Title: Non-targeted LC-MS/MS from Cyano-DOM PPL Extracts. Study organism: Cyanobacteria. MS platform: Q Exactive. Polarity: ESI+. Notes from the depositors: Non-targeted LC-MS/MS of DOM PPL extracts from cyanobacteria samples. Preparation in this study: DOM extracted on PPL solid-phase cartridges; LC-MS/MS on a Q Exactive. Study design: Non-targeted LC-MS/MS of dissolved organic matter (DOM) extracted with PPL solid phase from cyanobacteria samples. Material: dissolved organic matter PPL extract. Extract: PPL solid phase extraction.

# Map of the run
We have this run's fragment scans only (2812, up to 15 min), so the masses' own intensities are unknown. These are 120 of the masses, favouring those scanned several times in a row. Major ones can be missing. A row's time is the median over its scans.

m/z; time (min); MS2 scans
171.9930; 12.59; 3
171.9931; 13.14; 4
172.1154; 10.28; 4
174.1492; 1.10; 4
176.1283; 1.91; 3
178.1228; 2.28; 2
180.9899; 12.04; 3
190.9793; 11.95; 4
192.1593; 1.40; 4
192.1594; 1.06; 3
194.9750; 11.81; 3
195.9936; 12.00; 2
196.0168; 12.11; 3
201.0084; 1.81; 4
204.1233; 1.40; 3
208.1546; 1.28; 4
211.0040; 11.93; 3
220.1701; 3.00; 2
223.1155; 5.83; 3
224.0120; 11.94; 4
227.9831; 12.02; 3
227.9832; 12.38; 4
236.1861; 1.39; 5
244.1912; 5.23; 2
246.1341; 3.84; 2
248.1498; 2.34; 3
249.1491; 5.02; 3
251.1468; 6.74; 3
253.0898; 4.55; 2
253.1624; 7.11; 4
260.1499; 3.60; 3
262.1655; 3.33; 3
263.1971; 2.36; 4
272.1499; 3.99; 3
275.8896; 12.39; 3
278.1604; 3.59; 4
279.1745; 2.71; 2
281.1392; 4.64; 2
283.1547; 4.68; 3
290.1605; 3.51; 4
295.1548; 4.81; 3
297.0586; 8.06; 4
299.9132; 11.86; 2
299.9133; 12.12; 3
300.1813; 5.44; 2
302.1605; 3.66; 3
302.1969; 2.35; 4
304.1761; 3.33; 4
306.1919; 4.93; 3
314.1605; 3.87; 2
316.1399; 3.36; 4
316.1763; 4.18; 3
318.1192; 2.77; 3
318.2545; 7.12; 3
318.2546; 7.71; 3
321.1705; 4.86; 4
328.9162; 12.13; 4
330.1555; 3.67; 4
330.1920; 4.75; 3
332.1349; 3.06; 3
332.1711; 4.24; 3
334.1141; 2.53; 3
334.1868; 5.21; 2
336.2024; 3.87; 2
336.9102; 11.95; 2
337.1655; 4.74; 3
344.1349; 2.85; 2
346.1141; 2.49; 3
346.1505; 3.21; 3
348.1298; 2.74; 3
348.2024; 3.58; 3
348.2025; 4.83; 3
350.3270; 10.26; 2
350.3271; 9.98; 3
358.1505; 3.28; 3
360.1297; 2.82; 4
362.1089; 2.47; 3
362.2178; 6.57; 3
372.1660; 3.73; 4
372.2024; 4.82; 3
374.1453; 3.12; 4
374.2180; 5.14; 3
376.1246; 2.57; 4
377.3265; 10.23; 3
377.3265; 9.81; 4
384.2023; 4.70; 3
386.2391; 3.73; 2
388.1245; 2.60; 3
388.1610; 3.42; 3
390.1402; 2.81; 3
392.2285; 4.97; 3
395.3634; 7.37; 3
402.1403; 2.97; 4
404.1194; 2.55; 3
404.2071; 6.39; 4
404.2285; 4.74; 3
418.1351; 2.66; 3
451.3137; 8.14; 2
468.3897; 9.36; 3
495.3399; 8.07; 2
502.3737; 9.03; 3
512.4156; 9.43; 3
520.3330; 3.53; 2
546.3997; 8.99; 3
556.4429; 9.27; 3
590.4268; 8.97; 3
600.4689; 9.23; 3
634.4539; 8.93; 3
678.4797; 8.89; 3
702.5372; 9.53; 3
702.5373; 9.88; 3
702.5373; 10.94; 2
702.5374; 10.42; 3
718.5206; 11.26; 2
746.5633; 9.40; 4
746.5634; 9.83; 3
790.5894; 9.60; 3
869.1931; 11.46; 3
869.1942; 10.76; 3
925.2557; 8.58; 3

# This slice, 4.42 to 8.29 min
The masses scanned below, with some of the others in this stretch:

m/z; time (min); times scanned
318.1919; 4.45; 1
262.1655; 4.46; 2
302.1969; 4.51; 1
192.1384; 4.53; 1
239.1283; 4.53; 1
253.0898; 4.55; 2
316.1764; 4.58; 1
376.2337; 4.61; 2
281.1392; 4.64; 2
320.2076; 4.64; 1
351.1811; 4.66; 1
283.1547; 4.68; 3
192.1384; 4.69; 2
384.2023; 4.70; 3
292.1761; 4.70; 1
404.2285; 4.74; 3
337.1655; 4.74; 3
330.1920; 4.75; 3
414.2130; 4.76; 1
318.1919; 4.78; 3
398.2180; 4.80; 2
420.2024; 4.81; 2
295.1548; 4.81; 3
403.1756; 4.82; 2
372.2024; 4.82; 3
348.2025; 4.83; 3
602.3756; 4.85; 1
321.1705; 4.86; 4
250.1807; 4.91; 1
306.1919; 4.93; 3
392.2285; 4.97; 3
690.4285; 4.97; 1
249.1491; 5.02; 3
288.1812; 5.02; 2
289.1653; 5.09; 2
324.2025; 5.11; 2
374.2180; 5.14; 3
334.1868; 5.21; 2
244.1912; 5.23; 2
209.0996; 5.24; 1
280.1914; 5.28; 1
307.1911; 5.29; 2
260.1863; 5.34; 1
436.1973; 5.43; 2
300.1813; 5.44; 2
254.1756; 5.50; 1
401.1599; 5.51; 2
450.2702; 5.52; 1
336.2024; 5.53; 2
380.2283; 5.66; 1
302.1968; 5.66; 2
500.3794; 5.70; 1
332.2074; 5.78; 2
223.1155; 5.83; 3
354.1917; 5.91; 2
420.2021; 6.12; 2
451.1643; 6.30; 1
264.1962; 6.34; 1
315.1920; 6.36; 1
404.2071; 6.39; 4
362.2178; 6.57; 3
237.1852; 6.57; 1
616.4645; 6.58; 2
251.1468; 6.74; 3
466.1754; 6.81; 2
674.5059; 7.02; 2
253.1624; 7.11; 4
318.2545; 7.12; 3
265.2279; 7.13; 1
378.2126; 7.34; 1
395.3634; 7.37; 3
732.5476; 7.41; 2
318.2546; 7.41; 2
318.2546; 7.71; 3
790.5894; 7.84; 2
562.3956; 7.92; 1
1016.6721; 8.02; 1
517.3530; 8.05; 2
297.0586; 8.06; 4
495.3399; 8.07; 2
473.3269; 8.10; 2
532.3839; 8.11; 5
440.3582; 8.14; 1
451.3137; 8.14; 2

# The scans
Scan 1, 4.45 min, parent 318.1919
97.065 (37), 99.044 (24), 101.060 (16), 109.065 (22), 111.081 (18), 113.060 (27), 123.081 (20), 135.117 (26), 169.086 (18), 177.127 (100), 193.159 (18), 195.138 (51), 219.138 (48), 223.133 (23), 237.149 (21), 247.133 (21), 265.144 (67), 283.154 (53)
Composition C15H28NO6+; not identified further. (p = 1.00).
Assigned peaks: 97.065 = C6H9O+ | 99.044 = C5H7O2+ | 101.060 = C5H9O2+ | 109.065 = C7H9O+ | 111.081 = C7H11O+ | 113.060 = C6H9O2+ | 123.081 = C8H11O+ | 135.117 = C10H15+ | 169.086 = C9H13O3+ | 177.127 = C12H17O+ | 193.159 = C13H21O+ | 195.138 = C12H19O2+ | 219.138 = C14H19O2+ | 223.133 = C13H19O3+ | 237.149 = C14H21O3+ | 247.133 = C15H19O3+ | 265.144 = C15H21O4+ (loss of 2 H2O + NH3) | 283.154 = C15H23O5+ (loss of H2O + NH3)

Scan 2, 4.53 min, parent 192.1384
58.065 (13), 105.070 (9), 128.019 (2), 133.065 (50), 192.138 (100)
Composition C12H18NO+; not identified further. (p = 0.91).
Assigned peaks: 58.065 = C3H8N+ | 105.070 = C8H9+ (loss of C4H9NO) | 133.065 = C9H9O+ (loss of C3H9N) | 192.138 = C12H18NO+ (precursor)

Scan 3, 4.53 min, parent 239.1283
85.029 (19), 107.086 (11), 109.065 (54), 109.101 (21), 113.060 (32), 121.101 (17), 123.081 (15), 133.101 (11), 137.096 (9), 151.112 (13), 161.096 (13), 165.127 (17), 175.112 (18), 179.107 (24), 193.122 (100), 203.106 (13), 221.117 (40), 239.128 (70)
Level 3: related to the [M+H]+ ion of a known compound, CC(C(=O)O)=C1CCC2(C)CCC(=O)C(C)C2C1=O, with -C2H2 (-26.0157 Da). Formula C13H18O4, [M+H]+. The formula is firmer than the structure.
Assigned peaks: 107.086 = C8H11+ | 109.065 = C7H9O+ | 109.101 = C8H13+ | 121.101 = C9H13+ | 123.081 = C8H11O+ | 133.101 = C10H13+ | 137.096 = C9H13O+ | 151.112 = C10H15O+ (loss of C3H4O3) | 161.096 = C11H13O+ (loss of C2H6O3) | 165.127 = C11H17O+ (loss of C2H2O3) | 175.112 = C12H15O+ (loss of CH2O2 + H2O) | 179.107 = C11H15O2+ (loss of C2H4O2) | 193.122 = C12H17O2+ (loss of CH2O2) | 203.106 = C13H15O2+ (loss of 2 H2O) | 221.117 = C13H17O3+ (loss of H2O) | 239.128 = C13H19O4+ (precursor)

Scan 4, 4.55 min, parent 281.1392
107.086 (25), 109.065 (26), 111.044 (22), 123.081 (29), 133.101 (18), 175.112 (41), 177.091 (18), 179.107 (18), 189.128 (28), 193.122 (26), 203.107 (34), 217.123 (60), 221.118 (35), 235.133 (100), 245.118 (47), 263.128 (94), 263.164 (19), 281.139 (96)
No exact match. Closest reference: artemisinin, CC1CCC2C(C)C(=O)OC3OC4(C)CCC1C32OO4 ([M+H-H2O]+ 265.1434), shifted by +15.9949 (+O). That gives C15H21O5+. The scaffold is a hypothesis.
Assigned peaks: 107.086 = C8H11+ | 109.065 = C7H9O+ | 111.044 = C6H7O2+ | 123.081 = C8H11O+ | 133.101 = C10H13+ | 175.112 = C12H15O+ | 177.091 = C11H13O2+ | 179.107 = C11H15O2+ | 189.128 = C13H17O+ (loss of C2H4O4) | 193.122 = C12H17O2+ (loss of C3H4O3) | 203.107 = C13H15O2+ (loss of C2H6O3) | 217.123 = C14H17O2+ (loss of CH2O2 + H2O) | 221.118 = C13H17O3+ (loss of C2H4O2) | 235.133 = C14H19O3+ (loss of CH2O2) | 245.118 = C15H17O3+ (loss of 2 H2O) | 263.128 = C15H19O4+ (loss of H2O) | 281.139 = C15H21O5+ (precursor)

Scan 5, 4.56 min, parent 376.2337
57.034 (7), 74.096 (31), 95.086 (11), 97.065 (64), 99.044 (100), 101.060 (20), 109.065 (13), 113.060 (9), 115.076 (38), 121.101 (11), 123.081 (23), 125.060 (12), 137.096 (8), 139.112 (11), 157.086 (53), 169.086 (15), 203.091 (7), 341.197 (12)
Composition C18H34NO7+; not identified further. (p = 0.98).
Assigned peaks: 57.034 = C3H5O+ | 95.086 = C7H11+ | 97.065 = C6H9O+ | 99.044 = C5H7O2+ | 101.060 = C5H9O2+ | 109.065 = C7H9O+ | 113.060 = C6H9O2+ | 115.076 = C6H11O2+ | 121.101 = C9H13+ | 123.081 = C8H11O+ | 125.060 = C7H9O2+ | 137.096 = C9H13O+ | 139.112 = C9H15O+ | 157.086 = C8H13O3+ | 169.086 = C9H13O3+ | 203.091 = C9H15O5+ | 341.197 = C18H29O6+ (loss of H2O + NH3)

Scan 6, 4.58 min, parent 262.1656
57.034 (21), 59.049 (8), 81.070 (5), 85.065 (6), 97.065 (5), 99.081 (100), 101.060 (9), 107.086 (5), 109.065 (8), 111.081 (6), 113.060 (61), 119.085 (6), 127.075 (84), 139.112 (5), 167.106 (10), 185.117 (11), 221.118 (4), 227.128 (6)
Likely formula C12H20O5 ([M+NH4]+, ion C12H24NO5+). (p = 0.95).
Assigned peaks: 57.034 = C3H5O+ | 59.049 = C3H7O+ | 81.070 = C6H9+ | 85.065 = C5H9O+ | 97.065 = C6H9O+ | 99.081 = C6H11O+ | 101.060 = C5H9O2+ | 107.086 = C8H11+ | 109.065 = C7H9O+ | 111.081 = C7H11O+ | 113.060 = C6H9O2+ | 119.085 = C9H11+ | 127.075 = C7H11O2+ | 139.112 = C9H15O+ | 167.106 = C10H15O2+ | 185.117 = C10H17O3+ (loss of C2H7NO2) | 227.128 = C12H19O4+ (loss of H2O + NH3)

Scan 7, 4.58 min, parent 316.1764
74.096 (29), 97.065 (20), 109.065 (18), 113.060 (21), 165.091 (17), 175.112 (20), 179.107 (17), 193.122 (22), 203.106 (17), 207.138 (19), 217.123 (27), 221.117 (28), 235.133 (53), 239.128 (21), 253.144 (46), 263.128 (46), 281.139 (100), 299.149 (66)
Composition C15H26NO6+; not identified further. (p = 1.00).
Assigned peaks: 97.065 = C6H9O+ | 109.065 = C7H9O+ | 113.060 = C6H9O2+ | 165.091 = C10H13O2+ | 175.112 = C12H15O+ | 179.107 = C11H15O2+ | 193.122 = C12H17O2+ | 203.106 = C13H15O2+ | 207.138 = C13H19O2+ | 217.123 = C14H17O2+ | 221.117 = C13H17O3+ | 235.133 = C14H19O3+ | 239.128 = C13H19O4+ (loss of C2H7NO2) | 253.144 = C14H21O4+ (loss of CH5NO2) | 263.128 = C15H19O4+ (loss of 2 H2O + NH3) | 281.139 = C15H21O5+ (loss of H2O + NH3) | 299.149 = C15H23O6+ (loss of NH3)

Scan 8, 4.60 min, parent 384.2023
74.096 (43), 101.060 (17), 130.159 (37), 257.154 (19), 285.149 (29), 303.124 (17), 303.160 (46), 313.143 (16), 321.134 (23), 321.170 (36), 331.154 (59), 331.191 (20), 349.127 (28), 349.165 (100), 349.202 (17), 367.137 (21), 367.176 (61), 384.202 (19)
Composition C19H30NO7+; not identified further. (p = 0.99).
Assigned peaks: 101.060 = C5H9O2+ | 257.154 = C17H21O2+ | 285.149 = C18H21O3+ | 303.124 = C17H19O5+ | 303.160 = C18H23O4+ | 313.143 = C19H21O4+ | 321.134 = C17H21O6+ | 321.170 = C18H25O5+ (loss of CH5NO2) | 331.154 = C19H23O5+ (loss of 2 H2O + NH3) | 349.165 = C19H25O6+ (loss of H2O + NH3) | 367.176 = C19H27O7+ (loss of NH3) | 384.202 = C19H30NO7+ (precursor)

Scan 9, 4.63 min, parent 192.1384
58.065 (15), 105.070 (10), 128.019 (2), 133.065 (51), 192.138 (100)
Composition C12H18NO+; not identified further. (p = 0.91).
Assigned peaks: 58.065 = C3H8N+ | 105.070 = C8H9+ (loss of C4H9NO) | 133.065 = C9H9O+ (loss of C3H9N) | 192.138 = C12H18NO+ (precursor)

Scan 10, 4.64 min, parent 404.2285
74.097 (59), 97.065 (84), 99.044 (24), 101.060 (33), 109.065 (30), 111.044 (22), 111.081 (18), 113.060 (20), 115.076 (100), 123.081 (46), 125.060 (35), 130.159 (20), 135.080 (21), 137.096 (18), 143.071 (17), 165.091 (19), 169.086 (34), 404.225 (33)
Composition C19H34NO8+; not identified further. (p = 0.92).
Assigned peaks: 97.065 = C6H9O+ | 99.044 = C5H7O2+ | 101.060 = C5H9O2+ | 109.065 = C7H9O+ | 111.044 = C6H7O2+ | 111.081 = C7H11O+ | 113.060 = C6H9O2+ | 115.076 = C6H11O2+ | 123.081 = C8H11O+ | 125.060 = C7H9O2+ | 135.080 = C9H11O+ | 137.096 = C9H13O+ | 143.071 = C7H11O3+ | 165.091 = C10H13O2+ | 169.086 = C9H13O3+ | 404.225 = C19H34NO8+ (precursor)

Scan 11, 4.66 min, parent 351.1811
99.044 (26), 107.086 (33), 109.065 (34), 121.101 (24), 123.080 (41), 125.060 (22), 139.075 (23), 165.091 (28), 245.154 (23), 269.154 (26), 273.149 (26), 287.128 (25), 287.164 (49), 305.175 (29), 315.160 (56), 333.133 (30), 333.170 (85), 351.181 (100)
Likely formula C19H26O6 ([M+H]+, ion C19H27O6+). (p = 0.75).
Assigned peaks: 99.044 = C5H7O2+ | 107.086 = C8H11+ | 109.065 = C7H9O+ | 121.101 = C9H13+ | 123.080 = C8H11O+ | 125.060 = C7H9O2+ | 139.075 = C8H11O2+ | 165.091 = C10H13O2+ | 245.154 = C16H21O2+ | 269.154 = C18H21O2+ | 273.149 = C17H21O3+ (loss of C2H6O3) | 287.128 = C17H19O4+ | 287.164 = C18H23O3+ (loss of CH2O2 + H2O) | 305.175 = C18H25O4+ (loss of CH2O2) | 315.160 = C19H23O4+ (loss of 2 H2O) | 333.170 = C19H25O5+ (loss of H2O) | 351.181 = C19H27O6+ (precursor)

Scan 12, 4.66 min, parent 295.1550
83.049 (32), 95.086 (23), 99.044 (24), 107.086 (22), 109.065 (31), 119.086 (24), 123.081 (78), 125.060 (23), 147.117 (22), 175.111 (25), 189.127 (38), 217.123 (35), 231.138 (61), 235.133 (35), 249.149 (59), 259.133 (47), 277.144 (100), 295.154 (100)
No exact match. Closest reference: artemisinin, CC1CCC2C(C)C(=O)OC3OC4(C)CCC1C32OO4 ([M+H-H2O]+ 265.1434), shifted by +30.0106 (+CH2O). That gives C16H23O5+. The link is tentative.
Assigned peaks: 95.086 = C7H11+ | 99.044 = C5H7O2+ | 107.086 = C8H11+ | 109.065 = C7H9O+ | 119.086 = C9H11+ | 123.081 = C8H11O+ | 125.060 = C7H9O2+ | 175.111 = C12H15O+ | 189.127 = C13H17O+ | 217.123 = C14H17O2+ (loss of C2H6O3) | 231.138 = C15H19O2+ (loss of CH2O2 + H2O) | 235.133 = C14H19O3+ (loss of C2H4O2) | 249.149 = C15H21O3+ (loss of CH2O2) | 259.133 = C16H19O3+ (loss of 2 H2O) | 277.144 = C16H21O4+ (loss of H2O) | 295.154 = C16H23O5+ (precursor)

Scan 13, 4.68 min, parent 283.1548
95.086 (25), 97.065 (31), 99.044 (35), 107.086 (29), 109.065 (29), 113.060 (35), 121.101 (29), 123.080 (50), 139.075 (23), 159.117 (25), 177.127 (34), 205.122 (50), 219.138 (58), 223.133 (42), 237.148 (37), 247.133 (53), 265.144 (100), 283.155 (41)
Composition C15H23O5+; not identified further. (p = 1.00).
Assigned peaks: 95.086 = C7H11+ | 97.065 = C6H9O+ | 99.044 = C5H7O2+ | 107.086 = C8H11+ | 109.065 = C7H9O+ | 113.060 = C6H9O2+ | 121.101 = C9H13+ | 123.080 = C8H11O+ | 139.075 = C8H11O2+ | 159.117 = C12H15+ | 177.127 = C12H17O+ | 205.122 = C13H17O2+ (loss of C2H6O3) | 219.138 = C14H19O2+ (loss of CH2O2 + H2O) | 223.133 = C13H19O3+ (loss of C2H4O2) | 237.148 = C14H21O3+ (loss of CH2O2) | 247.133 = C15H19O3+ (loss of 2 H2O) | 265.144 = C15H21O4+ (loss of H2O) | 283.155 = C15H23O5+ (precursor)

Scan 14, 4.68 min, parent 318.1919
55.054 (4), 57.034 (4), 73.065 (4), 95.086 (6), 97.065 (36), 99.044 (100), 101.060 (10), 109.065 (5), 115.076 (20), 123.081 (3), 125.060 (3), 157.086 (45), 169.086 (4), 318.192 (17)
Composition C15H28NO6+; not identified further. (p = 0.99).
Assigned peaks: 57.034 = C3H5O+ | 95.086 = C7H11+ | 97.065 = C6H9O+ | 99.044 = C5H7O2+ | 101.060 = C5H9O2+ | 109.065 = C7H9O+ | 115.076 = C6H11O2+ | 157.086 = C8H13O3+ | 318.192 = C15H28NO6+ (precursor)

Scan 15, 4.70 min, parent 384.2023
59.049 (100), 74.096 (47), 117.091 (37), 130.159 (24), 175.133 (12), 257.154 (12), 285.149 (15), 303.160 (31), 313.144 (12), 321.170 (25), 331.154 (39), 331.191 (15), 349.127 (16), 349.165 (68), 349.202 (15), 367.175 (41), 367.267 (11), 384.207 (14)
Composition C19H30NO7+; not identified further. (p = 0.99).
Assigned peaks: 59.049 = C3H7O+ | 117.091 = C6H13O2+ | 175.133 = C9H19O3+ | 257.154 = C17H21O2+ | 285.149 = C18H21O3+ | 303.160 = C18H23O4+ | 313.144 = C19H21O4+ | 321.170 = C18H25O5+ (loss of CH5NO2) | 331.154 = C19H23O5+ (loss of 2 H2O + NH3) | 349.165 = C19H25O6+ (loss of H2O + NH3) | 367.175 = C19H27O7+ (loss of NH3)

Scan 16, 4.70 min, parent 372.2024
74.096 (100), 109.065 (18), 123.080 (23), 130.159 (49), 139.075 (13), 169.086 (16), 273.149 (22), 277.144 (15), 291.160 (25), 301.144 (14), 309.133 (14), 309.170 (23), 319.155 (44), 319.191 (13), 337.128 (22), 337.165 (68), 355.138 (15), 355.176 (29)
Composition C18H30NO7+; not identified further. (p = 0.99).
Assigned peaks: 109.065 = C7H9O+ | 123.080 = C8H11O+ | 139.075 = C8H11O2+ | 169.086 = C9H13O3+ | 273.149 = C17H21O3+ | 277.144 = C16H21O4+ | 291.160 = C17H23O4+ | 301.144 = C18H21O4+ | 309.133 = C16H21O6+ | 309.170 = C17H25O5+ (loss of CH5NO2) | 319.155 = C18H23O5+ (loss of 2 H2O + NH3) | 337.165 = C18H25O6+ (loss of H2O + NH3) | 355.176 = C18H27O7+ (loss of NH3)

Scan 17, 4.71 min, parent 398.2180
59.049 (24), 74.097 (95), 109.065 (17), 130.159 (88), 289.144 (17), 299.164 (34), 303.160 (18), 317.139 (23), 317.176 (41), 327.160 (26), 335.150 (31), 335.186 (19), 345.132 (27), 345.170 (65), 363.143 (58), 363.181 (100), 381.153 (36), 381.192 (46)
Composition C20H32NO7+; not identified further. (p = 1.00).
Assigned peaks: 59.049 = C3H7O+ | 109.065 = C7H9O+ | 289.144 = C17H21O4+ | 299.164 = C19H23O3+ | 303.160 = C18H23O4+ | 317.139 = C18H21O5+ | 317.176 = C19H25O4+ | 327.160 = C20H23O4+ | 335.150 = C18H23O6+ | 335.186 = C19H27O5+ (loss of CH5NO2) | 345.170 = C20H25O5+ (loss of 2 H2O + NH3) | 363.181 = C20H27O6+ (loss of H2O + NH3) | 381.192 = C20H29O7+ (loss of NH3)

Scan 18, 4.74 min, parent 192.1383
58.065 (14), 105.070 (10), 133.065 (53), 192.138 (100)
Composition C12H18NO+; not identified further. (p = 0.91).
Assigned peaks: 58.065 = C3H8N+ | 105.070 = C8H9+ (loss of C4H9NO) | 133.065 = C9H9O+ (loss of C3H9N) | 192.138 = C12H18NO+ (precursor)

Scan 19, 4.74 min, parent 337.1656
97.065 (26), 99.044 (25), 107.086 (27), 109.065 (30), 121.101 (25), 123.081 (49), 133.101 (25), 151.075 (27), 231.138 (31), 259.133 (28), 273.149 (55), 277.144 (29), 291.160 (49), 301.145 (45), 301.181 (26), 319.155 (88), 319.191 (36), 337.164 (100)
Composition C18H25O6+; not identified further. (p = 0.99).
Assigned peaks: 97.065 = C6H9O+ | 99.044 = C5H7O2+ | 107.086 = C8H11+ | 109.065 = C7H9O+ | 121.101 = C9H13+ | 123.081 = C8H11O+ | 133.101 = C10H13+ | 151.075 = C9H11O2+ | 231.138 = C15H19O2+ | 259.133 = C16H19O3+ (loss of C2H6O3) | 273.149 = C17H21O3+ (loss of CH2O2 + H2O) | 277.144 = C16H21O4+ (loss of C2H4O2) | 291.160 = C17H23O4+ (loss of CH2O2) | 301.145 = C18H21O4+ (loss of 2 H2O) | 319.155 = C18H23O5+ (loss of H2O) | 337.164 = C18H25O6+ (precursor)

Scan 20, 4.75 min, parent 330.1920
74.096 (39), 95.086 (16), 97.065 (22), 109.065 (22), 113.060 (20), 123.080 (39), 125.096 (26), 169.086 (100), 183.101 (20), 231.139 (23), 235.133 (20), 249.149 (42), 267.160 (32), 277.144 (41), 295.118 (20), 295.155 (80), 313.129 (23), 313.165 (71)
Composition C16H28NO6+; not identified further. (p = 1.00).
Assigned peaks: 95.086 = C7H11+ | 97.065 = C6H9O+ | 109.065 = C7H9O+ | 113.060 = C6H9O2+ | 123.080 = C8H11O+ | 125.096 = C8H13O+ | 169.086 = C9H13O3+ | 183.101 = C10H15O3+ | 231.139 = C15H19O2+ | 235.133 = C14H19O3+ | 249.149 = C15H21O3+ | 267.160 = C15H23O4+ (loss of CH5NO2) | 277.144 = C16H21O4+ (loss of 2 H2O + NH3) | 295.155 = C16H23O5+ (loss of H2O + NH3) | 313.165 = C16H25O6+ (loss of NH3)

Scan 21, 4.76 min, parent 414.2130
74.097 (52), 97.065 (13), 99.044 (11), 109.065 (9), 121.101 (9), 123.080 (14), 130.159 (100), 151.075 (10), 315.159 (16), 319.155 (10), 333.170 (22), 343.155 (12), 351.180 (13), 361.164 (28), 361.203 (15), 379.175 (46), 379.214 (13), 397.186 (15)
Composition C20H32NO8+; not identified further. (p = 0.98).
Assigned peaks: 97.065 = C6H9O+ | 99.044 = C5H7O2+ | 109.065 = C7H9O+ | 121.101 = C9H13+ | 123.080 = C8H11O+ | 151.075 = C9H11O2+ | 315.159 = C19H23O4+ | 319.155 = C18H23O5+ | 333.170 = C19H25O5+ | 343.155 = C20H23O5+ | 351.180 = C19H27O6+ (loss of CH5NO2) | 361.164 = C20H25O6+ (loss of 2 H2O + NH3) | 379.175 = C20H27O7+ (loss of H2O + NH3) | 397.186 = C20H29O8+ (loss of NH3)

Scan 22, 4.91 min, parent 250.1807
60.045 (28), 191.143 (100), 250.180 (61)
Composition C15H24NO2+; not identified further. (p = 0.99).
Assigned peaks: 60.045 = C2H6NO+ | 191.143 = C13H19O+ (loss of C2H5NO) | 250.180 = C15H24NO2+ (precursor)

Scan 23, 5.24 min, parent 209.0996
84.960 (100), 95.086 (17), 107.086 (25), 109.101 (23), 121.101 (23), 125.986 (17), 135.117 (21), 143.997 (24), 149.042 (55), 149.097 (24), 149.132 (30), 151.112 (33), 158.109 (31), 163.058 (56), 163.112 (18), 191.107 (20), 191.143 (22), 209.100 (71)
Composition C12H17OS+; not identified further. This scan alone may not settle the call. (p = 0.98).
Assigned peaks: 95.086 = C7H11+ | 107.086 = C8H11+ | 109.101 = C8H13+ (loss of C4H4OS) | 121.101 = C9H13+ (loss of C3H4OS) | 135.117 = C10H15+ (loss of C2H2OS) | 149.042 = C9H9S+ (loss of C3H8O) | 149.097 = C10H13O+ (loss of C2H4S) | 149.132 = C11H17+ (loss of COS) | 151.112 = C10H15O+ (loss of C2H2S) | 158.109 = C12H14+• | 163.058 = C10H11S+ (loss of C2H6O) | 163.112 = C11H15O+ (loss of CH2S) | 209.100 = C12H17OS+ (precursor)

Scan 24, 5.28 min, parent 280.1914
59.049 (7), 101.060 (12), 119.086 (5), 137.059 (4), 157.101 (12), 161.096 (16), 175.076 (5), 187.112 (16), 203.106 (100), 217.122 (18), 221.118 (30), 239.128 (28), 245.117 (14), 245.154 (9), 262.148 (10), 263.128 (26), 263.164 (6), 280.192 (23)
Likely formula C16H22O3 ([M+NH4]+, ion C16H26NO3+). (p = 0.85).
Assigned peaks: 59.049 = C3H7O+ | 101.060 = C5H9O2+ | 119.086 = C9H11+ | 137.059 = C8H9O2+ | 161.096 = C11H13O+ | 187.112 = C13H15O+ | 203.106 = C13H15O2+ | 217.122 = C14H17O2+ | 221.118 = C13H17O3+ (loss of C3H9N) | 245.154 = C16H21O2+ (loss of H2O + NH3) | 263.164 = C16H23O3+ (loss of NH3) | 280.192 = C16H26NO3+ (precursor)

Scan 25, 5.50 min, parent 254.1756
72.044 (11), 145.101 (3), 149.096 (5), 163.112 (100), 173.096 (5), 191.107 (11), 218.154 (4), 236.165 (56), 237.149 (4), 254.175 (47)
Composition C14H24NO3+; not identified further. (p = 1.00).
Assigned peaks: 72.044 = C3H6NO+ | 149.096 = C10H13O+ | 163.112 = C11H15O+ (loss of C3H9NO2) | 173.096 = C12H13O+ | 191.107 = C12H15O2+ | 218.154 = C14H20NO+ (loss of 2 H2O) | 236.165 = C14H22NO2+ (loss of H2O) | 254.175 = C14H24NO3+ (precursor)

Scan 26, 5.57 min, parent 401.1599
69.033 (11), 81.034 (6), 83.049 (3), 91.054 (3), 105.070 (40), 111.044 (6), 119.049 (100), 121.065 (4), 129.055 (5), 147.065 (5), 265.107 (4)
Likely formula C22H24O7 ([M+H]+, ion C22H25O7+). (p = 0.93).
Assigned peaks: 69.033 = C4H5O+ | 81.034 = C5H5O+ | 105.070 = C8H9+ | 111.044 = C6H7O2+ | 119.049 = C8H7O+ | 129.055 = C6H9O3+ | 147.065 = C6H11O4+

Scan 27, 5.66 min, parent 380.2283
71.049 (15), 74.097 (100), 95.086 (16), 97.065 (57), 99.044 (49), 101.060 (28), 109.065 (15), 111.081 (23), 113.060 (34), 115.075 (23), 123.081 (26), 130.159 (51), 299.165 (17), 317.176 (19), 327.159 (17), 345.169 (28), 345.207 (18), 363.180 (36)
Composition C17H34NO8+; not identified further. This scan alone may not settle the call. (p = 0.95).
Assigned peaks: 71.049 = C4H7O+ | 95.086 = C7H11+ | 97.065 = C6H9O+ | 99.044 = C5H7O2+ | 101.060 = C5H9O2+ | 109.065 = C7H9O+ | 111.081 = C7H11O+ | 113.060 = C6H9O2+ | 115.075 = C6H11O2+ | 123.081 = C8H11O+

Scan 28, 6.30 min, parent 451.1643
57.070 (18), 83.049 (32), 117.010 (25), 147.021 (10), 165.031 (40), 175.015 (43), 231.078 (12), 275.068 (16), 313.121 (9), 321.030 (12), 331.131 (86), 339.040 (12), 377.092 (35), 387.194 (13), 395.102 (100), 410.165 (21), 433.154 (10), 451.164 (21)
Tentative composition C19H33O8P2+. (p = 0.61).
Assigned peaks: 57.070 = C4H9+ | 83.049 = C5H7O+ | 147.021 = C5H8O3P+ | 165.031 = C5H10O4P+ | 175.015 = C6H8O4P+ | 231.078 = C10H16O4P+ | 313.121 = C15H22O5P+ | 321.030 = C11H15O7P2+ | 339.040 = C11H17O8P2+ | 377.092 = C15H23O7P2+ (loss of C4H10O) | 395.102 = C15H25O8P2+ (loss of C4H8) | 433.154 = C19H31O7P2+ (loss of H2O) | 451.164 = C19H33O8P2+ (precursor)

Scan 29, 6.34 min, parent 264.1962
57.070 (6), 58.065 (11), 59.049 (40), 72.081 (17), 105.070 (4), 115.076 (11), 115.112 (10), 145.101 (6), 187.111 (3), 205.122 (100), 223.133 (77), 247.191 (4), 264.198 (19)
Composition C16H26NO2+; not identified further. (p = 0.98).
Assigned peaks: 57.070 = C4H9+ | 58.065 = C3H8N+ | 59.049 = C3H7O+ | 72.081 = C4H10N+ | 115.076 = C6H11O2+ | 115.112 = C7H15O+ | 145.101 = C11H13+ | 205.122 = C13H17O2+ (loss of C3H9N) | 264.198 = C16H26NO2+ (precursor)

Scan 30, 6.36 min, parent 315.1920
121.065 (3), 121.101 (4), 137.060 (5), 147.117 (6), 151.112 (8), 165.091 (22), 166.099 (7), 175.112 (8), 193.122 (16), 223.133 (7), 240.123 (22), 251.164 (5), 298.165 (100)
Likely formula C15H23NO5 ([M+NH4]+, ion C15H27N2O5+). (p = 0.95).
Assigned peaks: 121.101 = C9H13+ | 137.060 = C8H9O2+ | 147.117 = C11H15+ | 151.112 = C10H15O+ | 165.091 = C10H13O2+ | 175.112 = C12H15O+ | 193.122 = C12H17O2+ | 223.133 = C13H19O3+ (loss of C2H8N2O2) | 240.123 = C12H18NO4+ (loss of C3H9NO) | 298.165 = C15H24NO5+ (loss of NH3)

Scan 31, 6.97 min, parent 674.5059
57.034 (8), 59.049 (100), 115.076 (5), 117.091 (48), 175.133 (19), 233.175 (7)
[M+NH4]+ of C33H68O12: PPG (11), CC(O)COC(C)COC(C)COC(C)COC(C)COC(C)COC(C)COC(C)COC(C)COC(C)COC(C)CO. (p = 0.94). Class: Organooxygen compounds.
Assigned peaks: 57.034 = C3H5O+ | 59.049 = C3H7O+ | 115.076 = C6H11O2+ | 117.091 = C6H13O2+ | 175.133 = C9H19O3+ | 233.175 = C12H25O4+
Ranked candidates for C33H68O12 [M+NH4]+: PPG (11), CC(O)COC(C)COC(C)COC(C)COC(C)COC(C)COC(C)COC(C)COC(C)COC(C)COC(C)CO (0.94) | other (0.06)

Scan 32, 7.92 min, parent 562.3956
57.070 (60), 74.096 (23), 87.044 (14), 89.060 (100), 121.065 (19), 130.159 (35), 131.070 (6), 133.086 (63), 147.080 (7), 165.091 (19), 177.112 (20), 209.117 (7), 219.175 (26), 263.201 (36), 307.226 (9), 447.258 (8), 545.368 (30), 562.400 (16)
Composition C29H56NO9+; not identified further. (p = 0.99). Class: Benzene and substituted derivatives.
Assigned peaks: 57.070 = C4H9+ | 87.044 = C4H7O2+ | 89.060 = C4H9O2+ | 121.065 = C8H9O+ | 131.070 = C6H11O3+ | 133.086 = C6H13O3+ | 147.080 = C10H11O+ | 165.091 = C10H13O2+ | 177.112 = C8H17O4+ | 209.117 = C12H17O3+ | 219.175 = C15H23O+ | 263.201 = C17H27O2+ | 307.226 = C19H31O3+ | 447.258 = C22H39O9+ | 545.368 = C29H53O9+ (loss of NH3) | 562.400 = C29H56NO9+ (precursor)

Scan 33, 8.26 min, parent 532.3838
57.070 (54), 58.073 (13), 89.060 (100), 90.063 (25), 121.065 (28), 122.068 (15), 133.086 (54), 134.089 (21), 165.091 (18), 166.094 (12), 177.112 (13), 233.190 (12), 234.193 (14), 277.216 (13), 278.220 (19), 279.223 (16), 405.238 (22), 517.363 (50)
Composition C28H54NO8+; not identified further. (p = 1.00).
Assigned peaks: 57.070 = C4H9+ | 121.065 = C8H9O+ | 165.091 = C10H13O2+ | 233.190 = C16H25O+ | 277.216 = C18H29O2+

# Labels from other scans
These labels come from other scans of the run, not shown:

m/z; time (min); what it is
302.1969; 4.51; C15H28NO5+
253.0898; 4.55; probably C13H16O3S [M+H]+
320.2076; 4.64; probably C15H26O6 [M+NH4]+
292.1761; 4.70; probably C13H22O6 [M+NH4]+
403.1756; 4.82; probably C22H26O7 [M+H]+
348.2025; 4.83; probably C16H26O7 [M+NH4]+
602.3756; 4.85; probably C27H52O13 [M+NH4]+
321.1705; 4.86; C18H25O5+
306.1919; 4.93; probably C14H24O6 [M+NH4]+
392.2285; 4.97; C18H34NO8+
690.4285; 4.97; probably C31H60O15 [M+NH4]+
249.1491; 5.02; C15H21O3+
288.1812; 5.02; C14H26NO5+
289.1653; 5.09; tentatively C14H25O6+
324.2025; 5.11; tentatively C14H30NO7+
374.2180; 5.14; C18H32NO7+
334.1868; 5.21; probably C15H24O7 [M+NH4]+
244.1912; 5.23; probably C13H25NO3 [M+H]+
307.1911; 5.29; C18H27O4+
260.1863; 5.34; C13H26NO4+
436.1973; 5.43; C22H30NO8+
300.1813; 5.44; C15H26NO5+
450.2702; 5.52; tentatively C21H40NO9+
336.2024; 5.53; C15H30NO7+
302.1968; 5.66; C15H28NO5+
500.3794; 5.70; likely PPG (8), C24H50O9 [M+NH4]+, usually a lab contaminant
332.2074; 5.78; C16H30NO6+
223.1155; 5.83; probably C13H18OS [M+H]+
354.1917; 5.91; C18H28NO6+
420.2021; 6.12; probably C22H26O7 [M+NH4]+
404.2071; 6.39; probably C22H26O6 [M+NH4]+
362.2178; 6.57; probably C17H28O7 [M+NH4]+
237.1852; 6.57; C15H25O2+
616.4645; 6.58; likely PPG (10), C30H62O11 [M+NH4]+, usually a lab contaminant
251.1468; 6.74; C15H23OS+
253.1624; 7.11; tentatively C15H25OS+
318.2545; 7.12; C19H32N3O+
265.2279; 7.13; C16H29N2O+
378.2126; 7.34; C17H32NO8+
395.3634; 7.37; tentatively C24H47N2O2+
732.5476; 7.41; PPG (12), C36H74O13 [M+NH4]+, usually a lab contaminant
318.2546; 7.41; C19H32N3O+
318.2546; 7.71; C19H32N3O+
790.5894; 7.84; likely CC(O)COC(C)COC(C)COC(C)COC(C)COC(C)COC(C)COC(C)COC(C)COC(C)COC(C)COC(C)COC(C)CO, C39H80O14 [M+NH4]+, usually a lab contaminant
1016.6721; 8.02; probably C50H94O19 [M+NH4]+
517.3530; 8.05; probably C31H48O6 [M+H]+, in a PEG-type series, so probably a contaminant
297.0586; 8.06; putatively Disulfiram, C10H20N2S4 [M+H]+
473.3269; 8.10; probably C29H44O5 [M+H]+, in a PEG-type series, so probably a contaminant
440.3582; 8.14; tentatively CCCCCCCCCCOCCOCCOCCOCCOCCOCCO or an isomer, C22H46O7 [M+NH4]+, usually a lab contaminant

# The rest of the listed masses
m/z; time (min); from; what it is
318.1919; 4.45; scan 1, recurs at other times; C15H28NO6+ (perhaps background, or a peak's tail)
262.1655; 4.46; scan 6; probably C12H20O5 [M+NH4]+
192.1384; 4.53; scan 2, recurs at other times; C12H18NO+ (perhaps background, or a peak's tail)
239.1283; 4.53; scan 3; probably C13H18O4 [M+H]+
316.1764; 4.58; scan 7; C15H26NO6+
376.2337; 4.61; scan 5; C18H34NO7+
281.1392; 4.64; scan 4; C15H21O5+
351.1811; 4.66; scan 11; probably C19H26O6 [M+H]+
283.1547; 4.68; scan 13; C15H23O5+
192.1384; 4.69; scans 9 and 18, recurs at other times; C12H18NO+ (perhaps background, or a peak's tail)
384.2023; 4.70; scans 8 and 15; C19H30NO7+
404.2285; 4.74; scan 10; C19H34NO8+
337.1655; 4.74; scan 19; C18H25O6+
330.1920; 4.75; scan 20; C16H28NO6+
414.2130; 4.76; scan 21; C20H32NO8+
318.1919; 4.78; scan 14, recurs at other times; C15H28NO6+ (perhaps background, or a peak's tail)
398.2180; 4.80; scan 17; C20H32NO7+
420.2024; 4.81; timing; probably [M+NH4]+ of the molecule that gives 403.1756 (C22H26O7)
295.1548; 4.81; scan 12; C16H23O5+
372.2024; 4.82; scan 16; C18H30NO7+
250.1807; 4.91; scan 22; C15H24NO2+
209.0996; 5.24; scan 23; probably C12H17OS+
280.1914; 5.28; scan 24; probably C16H22O3 [M+NH4]+
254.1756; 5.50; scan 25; C14H24NO3+
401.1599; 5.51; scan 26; probably C22H24O7 [M+H]+
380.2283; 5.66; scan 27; probably C17H34NO8+
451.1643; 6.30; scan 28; tentatively C19H33O8P2+
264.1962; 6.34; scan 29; C16H26NO2+
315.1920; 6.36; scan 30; probably C15H23NO5 [M+NH4]+
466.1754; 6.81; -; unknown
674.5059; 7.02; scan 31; PPG (11), C33H68O12 [M+NH4]+, usually a lab contaminant
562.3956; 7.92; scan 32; C29H56NO9+
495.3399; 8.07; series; likely a PEG-type polymer or detergent, one of a series 44.026 Da apart in neutral mass
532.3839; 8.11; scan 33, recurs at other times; C28H54NO8+ (perhaps background, or a peak's tail)
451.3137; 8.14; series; likely a PEG-type polymer or detergent, one of a series 44.026 Da apart in neutral mass

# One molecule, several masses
- At 4.82 min, 2 masses probably come from one molecule, C22H26O7: 403.1756 [M+H]+ and 420.2024 [M+NH4]+.